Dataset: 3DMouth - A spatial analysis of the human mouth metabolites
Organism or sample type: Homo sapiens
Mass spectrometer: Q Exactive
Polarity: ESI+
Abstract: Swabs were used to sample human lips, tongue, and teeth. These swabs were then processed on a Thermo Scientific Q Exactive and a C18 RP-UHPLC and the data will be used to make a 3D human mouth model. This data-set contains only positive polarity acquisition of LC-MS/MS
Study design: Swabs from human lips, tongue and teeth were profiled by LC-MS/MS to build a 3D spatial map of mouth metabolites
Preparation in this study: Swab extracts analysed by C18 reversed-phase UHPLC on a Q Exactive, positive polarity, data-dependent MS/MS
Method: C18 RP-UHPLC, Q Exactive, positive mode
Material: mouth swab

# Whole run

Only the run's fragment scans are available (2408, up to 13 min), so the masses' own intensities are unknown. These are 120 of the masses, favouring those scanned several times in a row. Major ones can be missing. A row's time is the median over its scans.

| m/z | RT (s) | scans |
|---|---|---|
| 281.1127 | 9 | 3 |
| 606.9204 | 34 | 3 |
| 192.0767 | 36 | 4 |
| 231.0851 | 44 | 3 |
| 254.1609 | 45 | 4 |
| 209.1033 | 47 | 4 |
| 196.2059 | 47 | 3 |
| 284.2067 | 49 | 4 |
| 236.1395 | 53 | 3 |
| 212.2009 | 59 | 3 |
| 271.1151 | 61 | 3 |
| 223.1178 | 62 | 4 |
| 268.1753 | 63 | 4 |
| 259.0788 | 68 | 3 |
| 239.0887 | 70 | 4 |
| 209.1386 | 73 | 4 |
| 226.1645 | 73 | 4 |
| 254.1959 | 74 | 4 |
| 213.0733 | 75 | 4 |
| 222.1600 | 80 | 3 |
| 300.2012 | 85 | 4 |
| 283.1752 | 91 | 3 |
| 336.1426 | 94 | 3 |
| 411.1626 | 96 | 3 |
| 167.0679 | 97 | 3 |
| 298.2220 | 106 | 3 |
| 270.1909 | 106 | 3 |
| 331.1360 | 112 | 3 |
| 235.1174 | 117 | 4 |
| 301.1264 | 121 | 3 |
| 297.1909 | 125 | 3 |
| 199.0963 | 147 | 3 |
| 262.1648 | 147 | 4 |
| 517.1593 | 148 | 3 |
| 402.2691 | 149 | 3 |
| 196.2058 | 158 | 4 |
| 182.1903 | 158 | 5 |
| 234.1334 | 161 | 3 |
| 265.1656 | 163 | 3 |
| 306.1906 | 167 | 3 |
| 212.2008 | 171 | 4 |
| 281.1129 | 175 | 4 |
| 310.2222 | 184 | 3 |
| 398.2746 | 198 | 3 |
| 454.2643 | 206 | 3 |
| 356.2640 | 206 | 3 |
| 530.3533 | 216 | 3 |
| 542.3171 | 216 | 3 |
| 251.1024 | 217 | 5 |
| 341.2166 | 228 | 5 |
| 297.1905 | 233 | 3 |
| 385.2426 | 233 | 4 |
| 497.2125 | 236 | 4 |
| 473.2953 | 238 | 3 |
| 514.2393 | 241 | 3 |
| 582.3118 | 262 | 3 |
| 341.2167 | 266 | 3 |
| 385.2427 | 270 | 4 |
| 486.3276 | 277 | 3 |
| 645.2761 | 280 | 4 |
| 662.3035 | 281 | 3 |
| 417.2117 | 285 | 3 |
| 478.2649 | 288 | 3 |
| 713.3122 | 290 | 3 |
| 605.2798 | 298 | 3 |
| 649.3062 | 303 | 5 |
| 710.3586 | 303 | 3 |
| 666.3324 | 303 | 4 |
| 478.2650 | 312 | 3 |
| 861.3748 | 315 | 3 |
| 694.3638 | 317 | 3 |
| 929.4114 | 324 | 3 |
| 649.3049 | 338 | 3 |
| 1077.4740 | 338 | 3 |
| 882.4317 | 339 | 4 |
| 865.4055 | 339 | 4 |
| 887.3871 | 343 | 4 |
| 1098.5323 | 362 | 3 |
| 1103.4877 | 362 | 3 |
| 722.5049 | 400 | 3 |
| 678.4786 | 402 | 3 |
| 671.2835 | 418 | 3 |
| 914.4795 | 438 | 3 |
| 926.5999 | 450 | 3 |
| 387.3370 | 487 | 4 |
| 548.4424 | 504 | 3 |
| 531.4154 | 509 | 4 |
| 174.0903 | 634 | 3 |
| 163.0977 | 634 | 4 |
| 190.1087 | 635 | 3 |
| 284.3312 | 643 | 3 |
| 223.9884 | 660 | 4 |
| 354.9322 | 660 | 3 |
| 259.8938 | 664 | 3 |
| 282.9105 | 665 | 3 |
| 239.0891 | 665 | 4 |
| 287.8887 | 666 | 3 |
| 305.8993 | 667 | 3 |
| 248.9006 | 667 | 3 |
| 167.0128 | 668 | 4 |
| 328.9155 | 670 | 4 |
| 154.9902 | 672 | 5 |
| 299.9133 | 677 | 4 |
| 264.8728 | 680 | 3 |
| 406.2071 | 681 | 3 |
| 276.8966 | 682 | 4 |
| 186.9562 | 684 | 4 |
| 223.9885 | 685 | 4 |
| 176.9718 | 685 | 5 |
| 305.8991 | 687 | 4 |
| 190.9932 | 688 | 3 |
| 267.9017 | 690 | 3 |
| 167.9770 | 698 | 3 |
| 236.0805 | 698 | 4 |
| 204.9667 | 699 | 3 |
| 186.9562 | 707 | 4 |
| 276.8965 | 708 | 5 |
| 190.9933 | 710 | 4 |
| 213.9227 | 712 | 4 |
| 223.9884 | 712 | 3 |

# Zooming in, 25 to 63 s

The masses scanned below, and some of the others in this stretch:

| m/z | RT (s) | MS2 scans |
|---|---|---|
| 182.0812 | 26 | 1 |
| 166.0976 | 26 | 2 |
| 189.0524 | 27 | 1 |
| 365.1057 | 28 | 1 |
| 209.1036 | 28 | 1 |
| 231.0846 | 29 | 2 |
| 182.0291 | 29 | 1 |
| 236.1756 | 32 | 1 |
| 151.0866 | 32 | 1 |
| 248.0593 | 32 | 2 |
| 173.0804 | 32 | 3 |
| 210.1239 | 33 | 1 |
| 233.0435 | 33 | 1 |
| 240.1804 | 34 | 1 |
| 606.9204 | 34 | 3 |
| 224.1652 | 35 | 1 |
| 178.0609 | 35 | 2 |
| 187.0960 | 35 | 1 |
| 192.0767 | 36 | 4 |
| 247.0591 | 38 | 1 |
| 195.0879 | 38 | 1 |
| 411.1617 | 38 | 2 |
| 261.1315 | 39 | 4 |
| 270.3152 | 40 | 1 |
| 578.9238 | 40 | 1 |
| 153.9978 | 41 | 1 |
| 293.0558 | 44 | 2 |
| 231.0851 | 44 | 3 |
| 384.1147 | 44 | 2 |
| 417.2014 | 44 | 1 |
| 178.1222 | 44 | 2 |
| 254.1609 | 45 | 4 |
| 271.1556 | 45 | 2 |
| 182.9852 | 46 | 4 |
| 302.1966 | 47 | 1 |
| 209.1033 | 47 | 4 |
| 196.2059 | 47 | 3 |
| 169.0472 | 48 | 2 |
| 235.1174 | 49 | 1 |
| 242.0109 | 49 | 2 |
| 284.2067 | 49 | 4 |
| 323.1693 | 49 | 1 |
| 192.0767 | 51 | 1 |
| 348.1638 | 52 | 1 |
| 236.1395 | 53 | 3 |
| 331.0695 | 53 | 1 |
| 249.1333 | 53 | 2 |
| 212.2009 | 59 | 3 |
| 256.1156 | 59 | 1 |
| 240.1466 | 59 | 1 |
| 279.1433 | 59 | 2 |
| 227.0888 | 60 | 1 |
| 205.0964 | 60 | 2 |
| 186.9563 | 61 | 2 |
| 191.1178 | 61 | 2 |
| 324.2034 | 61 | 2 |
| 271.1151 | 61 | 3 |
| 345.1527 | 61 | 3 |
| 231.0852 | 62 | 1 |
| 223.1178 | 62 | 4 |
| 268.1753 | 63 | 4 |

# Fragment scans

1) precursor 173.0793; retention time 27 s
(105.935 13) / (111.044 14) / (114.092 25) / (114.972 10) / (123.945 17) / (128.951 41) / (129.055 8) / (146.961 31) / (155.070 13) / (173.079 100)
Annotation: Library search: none. Formula: undetermined.

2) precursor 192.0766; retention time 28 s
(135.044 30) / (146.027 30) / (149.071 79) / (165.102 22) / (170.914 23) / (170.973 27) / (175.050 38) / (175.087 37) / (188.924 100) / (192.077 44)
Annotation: Likely formula C9H9N3O2 ([M+H]+, ion C9H10N3O2+). Some main peaks are unassigned, so the spectrum may be mixed.

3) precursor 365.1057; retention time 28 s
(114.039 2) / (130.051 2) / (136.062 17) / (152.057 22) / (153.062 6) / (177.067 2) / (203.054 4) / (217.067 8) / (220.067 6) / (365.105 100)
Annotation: Ion formula C12H22NaO11+; adduct and structure open. A better scan would help confirm this.

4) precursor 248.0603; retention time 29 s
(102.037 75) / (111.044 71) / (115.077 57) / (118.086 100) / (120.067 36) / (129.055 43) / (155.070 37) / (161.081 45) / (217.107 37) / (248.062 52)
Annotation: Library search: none. Ranked ion formulas (unconfirmed): C9H14NO5S+, score 0.16. Fragments with one fitting formula: 118.086 C5H12NO2+.

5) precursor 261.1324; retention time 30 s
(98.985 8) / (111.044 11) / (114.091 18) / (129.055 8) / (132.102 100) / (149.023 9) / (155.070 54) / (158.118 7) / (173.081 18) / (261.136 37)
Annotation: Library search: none. Formula: undetermined.

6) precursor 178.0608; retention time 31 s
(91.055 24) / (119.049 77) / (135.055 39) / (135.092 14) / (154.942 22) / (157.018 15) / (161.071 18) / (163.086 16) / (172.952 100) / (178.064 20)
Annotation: Ion formula C8H8N3O2+; adduct and structure open.

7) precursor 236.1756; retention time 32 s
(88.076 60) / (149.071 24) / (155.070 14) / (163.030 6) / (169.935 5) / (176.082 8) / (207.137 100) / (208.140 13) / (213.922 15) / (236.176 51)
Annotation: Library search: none. Ranked ion formulas (unconfirmed): C13H22N3O+, score 0.22. Fragments with one fitting formula: 88.076 C4H10NO+.

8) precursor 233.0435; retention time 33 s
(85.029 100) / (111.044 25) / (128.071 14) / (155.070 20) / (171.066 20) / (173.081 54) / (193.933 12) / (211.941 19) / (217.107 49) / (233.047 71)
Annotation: Likely inorganic or metal-containing ion. A better scan would help confirm this.

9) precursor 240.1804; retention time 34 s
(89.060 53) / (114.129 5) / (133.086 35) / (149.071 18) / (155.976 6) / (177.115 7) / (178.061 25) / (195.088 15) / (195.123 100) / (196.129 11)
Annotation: Likely formula C10H22O5 ([M+NH4]+, ion C10H26NO5+).
Structure candidates for C10H22O5 [M+NH4]+, most likely first: 0.38 3,6,9,12-Tetraoxatetradecan-1-ol, CCOCCOCCOCCOCCO | 0.62 something else
Peak assignments: 195.123 = C8H19O5+ loss of C2H7N | 177.115 = C8H17O4+ | 89.060 = C4H9O2+

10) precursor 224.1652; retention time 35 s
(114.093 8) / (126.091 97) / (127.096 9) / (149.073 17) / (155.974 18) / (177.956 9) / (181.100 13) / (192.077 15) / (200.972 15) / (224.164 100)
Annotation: Ion formula probably C13H22NO2+.
Structure candidates for C13H21NO2 [M+H]+, most likely first: 0.14 O=C1CCCCC1CN1CC2CCC(C1)O2 | 0.86 something else
Peak assignments: 224.164 = C13H22NO2+ precursor | 126.091 = C7H12NO+ loss of C6H10O | 114.093 = C6H12NO+ loss of C7H10O

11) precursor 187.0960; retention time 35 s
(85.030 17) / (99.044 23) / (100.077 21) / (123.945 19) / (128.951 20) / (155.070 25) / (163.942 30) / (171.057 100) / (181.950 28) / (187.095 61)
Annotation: Likely inorganic or metal-containing ion. A better scan would help confirm this.

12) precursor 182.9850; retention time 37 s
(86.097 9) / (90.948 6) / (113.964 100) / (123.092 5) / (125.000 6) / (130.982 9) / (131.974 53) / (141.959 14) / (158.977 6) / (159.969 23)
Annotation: Likely inorganic or metal-containing ion.

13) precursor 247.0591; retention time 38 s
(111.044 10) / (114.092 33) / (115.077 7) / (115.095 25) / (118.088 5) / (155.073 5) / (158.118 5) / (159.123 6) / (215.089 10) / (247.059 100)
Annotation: Ion formula probably C9H12KN4O2+. Another ion of the same compound would help confirm this.

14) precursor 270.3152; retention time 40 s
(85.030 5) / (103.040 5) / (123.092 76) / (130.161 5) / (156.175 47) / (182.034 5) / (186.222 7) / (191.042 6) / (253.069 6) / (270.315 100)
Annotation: Ion formula probably C18H40N+.

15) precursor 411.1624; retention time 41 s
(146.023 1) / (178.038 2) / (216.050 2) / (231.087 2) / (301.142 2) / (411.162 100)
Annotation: [M+Na]+ of C18H28O9; best candidate, uncertain: 1,4,7,14,17-pentaoxacyclotricosane-8,13,18,23-tetrone, O=C1CCCCC(=O)OCCOC(=O)CCCCC(=O)OCCOCCO1. Likely class: Carboxylic acids and derivatives. Another ion of the same compound would help confirm this.
Peak assignments: 411.162 = C18H28NaO9+ precursor | 301.142 = C16H22NaO4+ loss of C2H6O5

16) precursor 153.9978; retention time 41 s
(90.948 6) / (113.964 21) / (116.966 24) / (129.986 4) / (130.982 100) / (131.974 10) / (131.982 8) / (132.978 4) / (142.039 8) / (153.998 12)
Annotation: Likely inorganic or metal-containing ion.

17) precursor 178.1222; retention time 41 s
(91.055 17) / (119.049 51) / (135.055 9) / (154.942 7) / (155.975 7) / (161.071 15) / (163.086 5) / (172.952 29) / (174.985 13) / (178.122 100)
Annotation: Ion formula C11H16NO+; adduct and structure open.

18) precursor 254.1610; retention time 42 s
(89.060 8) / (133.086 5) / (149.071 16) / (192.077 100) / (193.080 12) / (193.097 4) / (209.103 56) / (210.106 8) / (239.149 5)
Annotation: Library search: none. Formula: undetermined. Precursor loses C2H7N to 209.103. Fragments with one fitting formula: 89.060 C4H9O2+.

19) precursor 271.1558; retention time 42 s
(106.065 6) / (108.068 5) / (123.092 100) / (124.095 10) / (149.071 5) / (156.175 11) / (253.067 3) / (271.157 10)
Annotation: Ion formula probably C15H19N4O+.
Structure candidates for C15H18N4O [M+H]+, most likely first: 0.45 1,3-bis(5-amino-2-methylphenyl)urea, Cc1ccc(N)cc1NC(=O)Nc1cc(N)ccc1C | 0.05 1,3-bis(3-amino-4-methylphenyl)urea, Cc1ccc(NC(=O)Nc2ccc(C)c(N)c2)cc1N | 0.03 1,3-bis(3-amino-2-methylphenyl)urea, Cc1c(N)cccc1NC(=O)Nc1cccc(N)c1C | 0.47 something else
Peak assignments: 271.157 = C15H19N4O+ precursor | 149.071 = C8H9N2O+ loss of C7H10N2 | 123.092 = C7H11N2+ loss of C8H8N2O | 106.065 = C7H8N+ loss of C8H11N3O

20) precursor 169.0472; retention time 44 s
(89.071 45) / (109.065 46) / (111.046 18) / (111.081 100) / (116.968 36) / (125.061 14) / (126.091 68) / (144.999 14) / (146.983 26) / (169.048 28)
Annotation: Ion formula probably C6H10NaO4+. A better scan would help confirm this. Some main peaks are unassigned, so the spectrum may be mixed.

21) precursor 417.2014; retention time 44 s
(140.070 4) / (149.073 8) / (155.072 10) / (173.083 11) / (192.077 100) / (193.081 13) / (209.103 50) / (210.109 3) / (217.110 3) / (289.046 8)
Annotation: Ion formula probably C18H25N8O4+. Another ion of the same compound would help confirm this.
Peak assignments: 289.046 = C9H5N8O4+ loss of C9H20 | 209.103 = C9H13N4O2+ | 192.077 = C9H10N3O2+ | 149.073 = C8H9N2O+

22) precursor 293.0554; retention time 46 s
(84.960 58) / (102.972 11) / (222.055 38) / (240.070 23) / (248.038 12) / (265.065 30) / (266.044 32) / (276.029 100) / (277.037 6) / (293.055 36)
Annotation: Likely iron adduct ion: FeC10H18N2O3Na+.

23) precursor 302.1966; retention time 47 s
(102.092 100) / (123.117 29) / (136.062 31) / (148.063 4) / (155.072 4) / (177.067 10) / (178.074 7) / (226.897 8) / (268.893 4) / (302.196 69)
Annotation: [M+H]+ of C15H27NO5; best candidate, uncertain: CC1(C)CC(OC(=O)CCC(=O)O)CC(C)(C)N1CCO.
Structure candidates for C15H27NO5 [M+H]+, most likely first: 0.61 CC1(C)CC(OC(=O)CCC(=O)O)CC(C)(C)N1CCO | 0.05 CC1(C)CC(O)CC(C)(C)N1CCOC(=O)CCC(=O)O | 0.04 CCON1C(C)(C)CC(OC(=O)CCC(=O)O)CC1(C)C | 0.03 CC(O)N1C(C)(C)CC(OC(=O)CCC(=O)O)CC1(C)C | 0.27 something else
Peak assignments: 302.196 = C15H28NO5+ precursor | 136.062 = C4H10NO4+ loss of C11H18O | 123.117 = C9H15+ loss of C6H13NO5 | 102.092 = C5H12NO+

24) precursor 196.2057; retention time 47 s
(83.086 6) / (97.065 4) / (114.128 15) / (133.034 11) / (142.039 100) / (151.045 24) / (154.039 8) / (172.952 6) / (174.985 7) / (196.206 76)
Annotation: Ion formula probably C13H26N+. A better scan would help confirm this. Some main peaks are unassigned, so the spectrum may be mixed.

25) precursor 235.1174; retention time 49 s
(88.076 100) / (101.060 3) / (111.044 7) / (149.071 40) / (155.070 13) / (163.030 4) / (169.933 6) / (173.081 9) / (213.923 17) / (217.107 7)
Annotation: Ion formula probably C10H19O6+. Some main peaks are unassigned, so the spectrum may be mixed.

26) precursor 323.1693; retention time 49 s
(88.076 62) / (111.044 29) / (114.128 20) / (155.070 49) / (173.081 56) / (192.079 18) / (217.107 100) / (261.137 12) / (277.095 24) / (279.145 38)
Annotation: Ion formula probably C14H27O8+.
Peak assignments: 279.145 = C12H23O7+ loss of C2H4O | 261.137 = C12H21O6+ loss of C2H6O2 | 217.107 = C10H17O5+ loss of C4H10O3 | 173.081 = C8H13O4+ loss of C6H14O4 | 111.044 = C6H7O2+

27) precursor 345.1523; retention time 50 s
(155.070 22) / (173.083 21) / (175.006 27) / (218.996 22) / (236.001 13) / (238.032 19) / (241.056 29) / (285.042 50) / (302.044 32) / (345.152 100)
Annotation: Ion formula probably C14H26NaO8+. Another ion of the same compound would help confirm this. Some main peaks are unassigned, so the spectrum may be mixed.

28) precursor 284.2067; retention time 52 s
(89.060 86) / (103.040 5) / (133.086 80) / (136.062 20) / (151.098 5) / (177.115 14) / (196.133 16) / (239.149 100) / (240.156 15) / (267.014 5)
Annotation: [M+NH4]+ of C12H26O6; best candidate, uncertain: 3,6,9,12,15-Pentaoxaheptadecan-1-ol, CCOCCOCCOCCOCCOCCO. Likely class: Organooxygen compounds.
Structure candidates for C12H26O6 [M+NH4]+, most likely first: 0.53 3,6,9,12,15-Pentaoxaheptadecan-1-ol, CCOCCOCCOCCOCCOCCO | 0.47 something else
Peak assignments: 239.149 = C10H23O6+ loss of C2H7N | 196.133 = C11H18NO2+ | 151.098 = C6H15O4+ loss of C6H15NO2 | 103.040 = C4H7O3+ | 89.060 = C4H9O2+

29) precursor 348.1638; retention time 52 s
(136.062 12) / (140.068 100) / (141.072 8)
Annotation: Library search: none. Ranked ion formulas (unconfirmed): C13H27NNaO8+, score 0.09.

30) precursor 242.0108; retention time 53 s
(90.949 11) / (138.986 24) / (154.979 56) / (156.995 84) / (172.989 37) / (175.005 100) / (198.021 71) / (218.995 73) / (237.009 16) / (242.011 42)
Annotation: Likely iron adduct ion: FeC8H12NO4+.

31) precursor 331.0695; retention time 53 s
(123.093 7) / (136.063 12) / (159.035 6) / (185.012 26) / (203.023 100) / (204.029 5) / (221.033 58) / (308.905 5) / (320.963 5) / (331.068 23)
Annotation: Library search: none. Ranked ion formulas (unconfirmed): C12H16N2O7P+, score 0.28. Precursor loses C6H10O4 to 185.012. Fragments with one fitting formula: 123.093 C7H11N2+.

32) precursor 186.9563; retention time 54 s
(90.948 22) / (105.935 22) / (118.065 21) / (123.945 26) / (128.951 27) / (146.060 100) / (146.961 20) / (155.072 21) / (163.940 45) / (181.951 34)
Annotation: Likely inorganic or metal-containing ion.

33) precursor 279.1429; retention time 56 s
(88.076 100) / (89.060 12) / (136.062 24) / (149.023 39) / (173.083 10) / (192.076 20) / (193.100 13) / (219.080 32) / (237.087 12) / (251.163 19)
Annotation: Likely formula C13H18N4O3 ([M+H]+, ion C13H19N4O3+).
Peak assignments: 192.076 = C9H10N3O2+ loss of C4H9NO | 173.083 = C9H9N4+ loss of C4H10O3 | 149.023 = C8H5O3+ loss of C5H14N4 | 88.076 = C4H10NO+ loss of C9H9N3O2

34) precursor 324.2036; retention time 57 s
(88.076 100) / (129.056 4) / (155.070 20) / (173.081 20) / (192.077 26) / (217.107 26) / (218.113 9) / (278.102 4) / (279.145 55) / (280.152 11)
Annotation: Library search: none. Ranked ion formulas (unconfirmed): C14H30NO7+, score 0.13. Precursor loses C2H7N to 279.145. Fragments with one fitting formula: 88.076 C4H10NO+.

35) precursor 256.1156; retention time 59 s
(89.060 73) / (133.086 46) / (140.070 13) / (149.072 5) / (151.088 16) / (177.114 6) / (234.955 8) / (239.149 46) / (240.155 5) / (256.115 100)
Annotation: Likely formula C10H19NO5 ([M+Na]+, ion C10H19NNaO5+). A better scan would help confirm this.
Peak assignments: 256.115 = C10H19NNaO5+ precursor | 177.114 = C8H17O4+ loss of C2H2NNaO | 89.060 = C4H9O2+ loss of C6H10NNaO3

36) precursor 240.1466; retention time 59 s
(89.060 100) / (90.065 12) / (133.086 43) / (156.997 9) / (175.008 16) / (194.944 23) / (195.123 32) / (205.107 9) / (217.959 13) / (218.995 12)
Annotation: Likely formula C9H18O6 ([M+NH4]+, ion C9H22NO6+). A better scan would help confirm this.
Structure candidates for C9H18O6 [M+NH4]+, most likely first: 0.37 2-[2-[2-(2-hydroxyethoxy)ethoxy]ethoxy]ethyl formate, O=COCCOCCOCCOCCO | 0.63 something else
Peak assignments: 205.107 = C9H17O5+ loss of H2O + NH3 | 195.123 = C8H19O5+ loss of CH3NO | 89.060 = C4H9O2+ loss of C5H13NO4

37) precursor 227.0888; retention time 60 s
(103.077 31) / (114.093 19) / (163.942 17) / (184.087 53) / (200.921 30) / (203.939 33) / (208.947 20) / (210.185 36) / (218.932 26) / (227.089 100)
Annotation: Likely inorganic or metal-containing ion. A better scan would help confirm this.

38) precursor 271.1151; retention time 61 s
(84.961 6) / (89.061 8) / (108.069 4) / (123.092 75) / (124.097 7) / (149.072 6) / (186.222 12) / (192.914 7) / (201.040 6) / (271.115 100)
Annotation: Ion formula C11H20NaO6+; adduct and structure open. Another ion of the same compound would help confirm this.

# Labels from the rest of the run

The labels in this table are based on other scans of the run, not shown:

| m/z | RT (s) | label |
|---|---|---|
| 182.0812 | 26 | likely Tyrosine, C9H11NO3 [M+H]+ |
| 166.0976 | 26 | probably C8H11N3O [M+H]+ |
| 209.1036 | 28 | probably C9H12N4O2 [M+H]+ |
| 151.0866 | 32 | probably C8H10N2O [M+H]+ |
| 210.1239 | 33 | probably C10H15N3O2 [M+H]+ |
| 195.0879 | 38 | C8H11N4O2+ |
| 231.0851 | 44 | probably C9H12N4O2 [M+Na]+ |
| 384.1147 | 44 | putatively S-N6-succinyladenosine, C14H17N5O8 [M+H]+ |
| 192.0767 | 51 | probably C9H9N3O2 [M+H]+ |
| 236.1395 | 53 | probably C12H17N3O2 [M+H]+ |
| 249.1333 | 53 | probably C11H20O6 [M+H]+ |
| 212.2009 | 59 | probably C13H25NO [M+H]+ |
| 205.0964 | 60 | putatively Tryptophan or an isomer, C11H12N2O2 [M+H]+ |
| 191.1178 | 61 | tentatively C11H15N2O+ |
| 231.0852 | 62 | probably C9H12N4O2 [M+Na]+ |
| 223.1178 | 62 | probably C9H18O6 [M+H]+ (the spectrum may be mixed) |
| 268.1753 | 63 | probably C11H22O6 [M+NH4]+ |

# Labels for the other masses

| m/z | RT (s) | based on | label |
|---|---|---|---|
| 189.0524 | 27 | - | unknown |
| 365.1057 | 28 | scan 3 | probably C12H22NaO11+ |
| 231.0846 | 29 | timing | probably [M+Na]+ of the molecule that gives 209.1036 (C9H12N4O2) |
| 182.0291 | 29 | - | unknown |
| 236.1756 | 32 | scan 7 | unknown |
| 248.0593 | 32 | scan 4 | unknown |
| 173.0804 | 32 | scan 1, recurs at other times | unknown (perhaps background, or a peak's tail) |
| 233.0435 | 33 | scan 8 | probably an inorganic or metal-containing ion |
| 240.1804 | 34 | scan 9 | probably C10H22O5 [M+NH4]+ |
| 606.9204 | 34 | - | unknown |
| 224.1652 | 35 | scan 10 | tentatively C13H22NO2+ |
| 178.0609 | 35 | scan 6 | probably C8H8N3O2+ |
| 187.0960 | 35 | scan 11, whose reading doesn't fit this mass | unknown |
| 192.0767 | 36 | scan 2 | probably C9H9N3O2 [M+H]+ (the spectrum may be mixed) |
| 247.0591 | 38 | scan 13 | tentatively C9H12KN4O2+ |
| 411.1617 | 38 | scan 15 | tentatively 1,4,7,14,17-pentaoxacyclotricosane-8,13,18,23-tetrone, C18H28O9 [M+Na]+, usually a lab contaminant |
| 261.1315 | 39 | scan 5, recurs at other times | unknown (perhaps background, or a peak's tail) |
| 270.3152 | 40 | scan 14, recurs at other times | tentatively C18H40N+ (perhaps background, or a peak's tail) |
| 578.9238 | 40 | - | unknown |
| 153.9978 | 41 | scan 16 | probably an inorganic or metal-containing ion |
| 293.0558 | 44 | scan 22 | probably an iron adduct ion |
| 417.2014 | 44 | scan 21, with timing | probably [2M+H]+ of the molecule that gives 231.0851 (C9H12N4O2) |
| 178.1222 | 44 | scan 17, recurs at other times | probably C11H16NO+ (perhaps background, or a peak's tail) |
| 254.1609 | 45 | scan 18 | unknown |
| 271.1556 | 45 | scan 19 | tentatively C15H19N4O+ |
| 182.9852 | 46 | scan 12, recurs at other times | probably an inorganic or metal-containing ion (perhaps background, or a peak's tail) |
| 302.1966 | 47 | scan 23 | tentatively CC1(C)CC(OC(=O)CCC(=O)O)CC(C)(C)N1CCO, C15H27NO5 [M+H]+, usually a lab contaminant |
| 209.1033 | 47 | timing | probably [M+NH4]+ of the molecule that gives 192.0767 (C9H9N3O2) |
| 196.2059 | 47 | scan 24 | tentatively C13H26N+ (the spectrum may be mixed) |
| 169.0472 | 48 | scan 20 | tentatively C6H10NaO4+ (the spectrum may be mixed) |
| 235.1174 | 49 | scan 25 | tentatively C10H19O6+ (the spectrum may be mixed) |
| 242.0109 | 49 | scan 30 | probably an iron adduct ion |
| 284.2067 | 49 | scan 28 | tentatively 3,6,9,12,15-Pentaoxaheptadecan-1-ol, C12H26O6 [M+NH4]+, usually a lab contaminant |
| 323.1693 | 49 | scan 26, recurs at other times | tentatively C14H27O8+ (perhaps background, or a peak's tail) |
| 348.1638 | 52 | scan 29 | unknown |
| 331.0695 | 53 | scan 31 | unknown |
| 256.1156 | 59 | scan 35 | probably C10H19NO5 [M+Na]+ |
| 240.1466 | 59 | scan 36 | probably C9H18O6 [M+NH4]+ |
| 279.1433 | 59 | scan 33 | probably C13H18N4O3 [M+H]+ |
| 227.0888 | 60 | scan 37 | probably an inorganic or metal-containing ion |
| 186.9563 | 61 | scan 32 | probably an inorganic or metal-containing ion |
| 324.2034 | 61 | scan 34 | unknown |
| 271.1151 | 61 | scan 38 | probably C11H20NaO6+ |
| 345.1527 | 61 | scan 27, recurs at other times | tentatively C14H26NaO8+ (the spectrum may be mixed) (perhaps background, or a peak's tail) |

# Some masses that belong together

- At 28 s, 2 masses probably come from one molecule, C9H12N4O2: 209.1036 [M+H]+ and 231.0846 [M+Na]+.
- At 44 s, 2 masses probably come from one molecule, C9H12N4O2: 231.0851 [M+Na]+ and 417.2014 [2M+H]+.
- At 51 s, 2 masses probably come from one molecule, C9H9N3O2: 192.0767 [M+H]+ and 209.1033 [M+NH4]+.